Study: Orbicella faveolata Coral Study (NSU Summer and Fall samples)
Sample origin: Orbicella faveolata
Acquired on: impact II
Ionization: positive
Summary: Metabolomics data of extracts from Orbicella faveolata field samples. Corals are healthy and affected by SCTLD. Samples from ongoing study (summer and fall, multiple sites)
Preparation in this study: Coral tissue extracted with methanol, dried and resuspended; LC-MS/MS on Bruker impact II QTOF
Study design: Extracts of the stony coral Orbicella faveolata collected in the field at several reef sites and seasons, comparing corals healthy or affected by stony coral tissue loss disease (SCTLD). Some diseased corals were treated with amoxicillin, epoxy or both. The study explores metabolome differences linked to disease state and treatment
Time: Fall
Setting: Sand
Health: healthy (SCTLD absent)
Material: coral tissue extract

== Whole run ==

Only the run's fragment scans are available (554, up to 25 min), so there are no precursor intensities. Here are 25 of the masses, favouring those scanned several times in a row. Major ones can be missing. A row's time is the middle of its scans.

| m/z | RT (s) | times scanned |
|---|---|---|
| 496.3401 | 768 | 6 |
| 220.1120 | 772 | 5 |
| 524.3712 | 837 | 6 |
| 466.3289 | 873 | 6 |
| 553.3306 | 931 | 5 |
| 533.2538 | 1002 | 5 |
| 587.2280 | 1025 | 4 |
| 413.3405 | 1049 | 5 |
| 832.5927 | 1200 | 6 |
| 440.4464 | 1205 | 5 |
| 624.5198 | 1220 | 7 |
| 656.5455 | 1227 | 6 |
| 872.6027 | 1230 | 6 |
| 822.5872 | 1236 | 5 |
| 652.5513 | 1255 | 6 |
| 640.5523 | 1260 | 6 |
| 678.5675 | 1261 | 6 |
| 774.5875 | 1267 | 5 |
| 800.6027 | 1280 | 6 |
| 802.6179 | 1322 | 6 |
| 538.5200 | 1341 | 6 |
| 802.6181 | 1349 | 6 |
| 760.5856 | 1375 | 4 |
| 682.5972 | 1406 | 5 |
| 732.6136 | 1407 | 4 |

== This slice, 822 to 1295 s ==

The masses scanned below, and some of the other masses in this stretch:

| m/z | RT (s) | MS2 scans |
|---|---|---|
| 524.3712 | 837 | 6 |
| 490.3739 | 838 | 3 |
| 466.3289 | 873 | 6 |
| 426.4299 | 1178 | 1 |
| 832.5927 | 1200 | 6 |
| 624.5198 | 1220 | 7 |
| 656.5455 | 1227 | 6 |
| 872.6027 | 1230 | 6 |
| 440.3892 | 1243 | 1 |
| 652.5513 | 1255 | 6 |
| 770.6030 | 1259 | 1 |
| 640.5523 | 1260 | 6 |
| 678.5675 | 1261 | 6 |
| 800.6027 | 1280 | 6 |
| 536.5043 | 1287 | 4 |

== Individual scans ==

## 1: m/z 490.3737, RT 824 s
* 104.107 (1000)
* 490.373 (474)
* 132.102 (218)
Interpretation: The ion is C26H52NO7+.
Peaks:
m/z 490.373 C26H52NO7+ (precursor)
m/z 132.102 C6H14NO2+
m/z 104.107 C5H14NO+
Ranked candidates for C26H51NO7 [M+H]+:
26% LDGCC 16:0, CCCCCCCCCCCCCCCC(=O)OCC(O)COC(OCC[N+](C)(C)C)C(=O)[O-]
74% none of these

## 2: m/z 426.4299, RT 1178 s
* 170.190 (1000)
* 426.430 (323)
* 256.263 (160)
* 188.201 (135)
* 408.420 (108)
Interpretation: Ion C27H56NO2+, likely [M+H]+ of C27H55NO2; structure open.
Peaks:
m/z 426.430 C27H56NO2+ (precursor)
m/z 408.420 C27H54NO+ (loss of H2O)
m/z 256.263 C16H34NO+
m/z 188.201 C11H26NO+
m/z 170.190 C11H24N+

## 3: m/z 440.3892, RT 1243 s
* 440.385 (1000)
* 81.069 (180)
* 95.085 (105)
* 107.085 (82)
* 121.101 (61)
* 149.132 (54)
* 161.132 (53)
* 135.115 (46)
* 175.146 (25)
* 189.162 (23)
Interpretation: Best ion formula, uncertain: C30H50NO+.
Peaks:
m/z 440.385 C30H50NO+ (precursor)
m/z 189.162 C14H21+
m/z 175.146 C13H19+
m/z 161.132 C12H17+
m/z 149.132 C11H17+
m/z 135.115 C10H15+
m/z 121.101 C9H13+
m/z 107.085 C8H11+
m/z 95.085 C7H11+
m/z 81.069 C6H9+

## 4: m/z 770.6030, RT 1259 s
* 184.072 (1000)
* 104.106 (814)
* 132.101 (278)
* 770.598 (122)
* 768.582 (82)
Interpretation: ether phosphatidylcholine; PC O-36:3; C44H84NO7P; [M+H]+.
Peaks:
m/z 770.598 C44H85NO7P+ (precursor)
m/z 132.101 C6H14NO2+
m/z 104.106 C5H14NO+

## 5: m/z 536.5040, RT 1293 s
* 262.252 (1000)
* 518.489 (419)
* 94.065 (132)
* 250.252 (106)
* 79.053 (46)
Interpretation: Ion C34H66NO3+, likely [M+H]+ of C34H65NO3; structure open.
Peaks:
m/z 518.489 C34H64NO2+ (loss of H2O)
m/z 262.252 C18H32N+
m/z 250.252 C17H32N+
m/z 94.065 C6H8N+
m/z 79.053 C6H7+

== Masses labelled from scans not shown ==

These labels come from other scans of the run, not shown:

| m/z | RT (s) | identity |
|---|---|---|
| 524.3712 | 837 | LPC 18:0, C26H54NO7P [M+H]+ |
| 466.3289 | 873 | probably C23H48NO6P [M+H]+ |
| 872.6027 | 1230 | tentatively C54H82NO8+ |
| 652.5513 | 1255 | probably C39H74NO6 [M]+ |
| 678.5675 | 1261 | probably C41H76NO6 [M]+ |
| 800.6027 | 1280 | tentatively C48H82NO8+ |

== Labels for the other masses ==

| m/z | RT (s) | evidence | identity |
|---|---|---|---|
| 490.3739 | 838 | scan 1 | C26H52NO7+ |
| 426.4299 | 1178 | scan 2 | probably C27H55NO2 [M+H]+ |
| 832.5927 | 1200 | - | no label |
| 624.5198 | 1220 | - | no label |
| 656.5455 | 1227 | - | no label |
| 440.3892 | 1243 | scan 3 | tentatively C30H50NO+ |
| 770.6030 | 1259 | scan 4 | PC O-36:3, C44H84NO7P [M+H]+ |
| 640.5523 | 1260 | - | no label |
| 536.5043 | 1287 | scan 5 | probably C34H65NO3 [M+H]+ |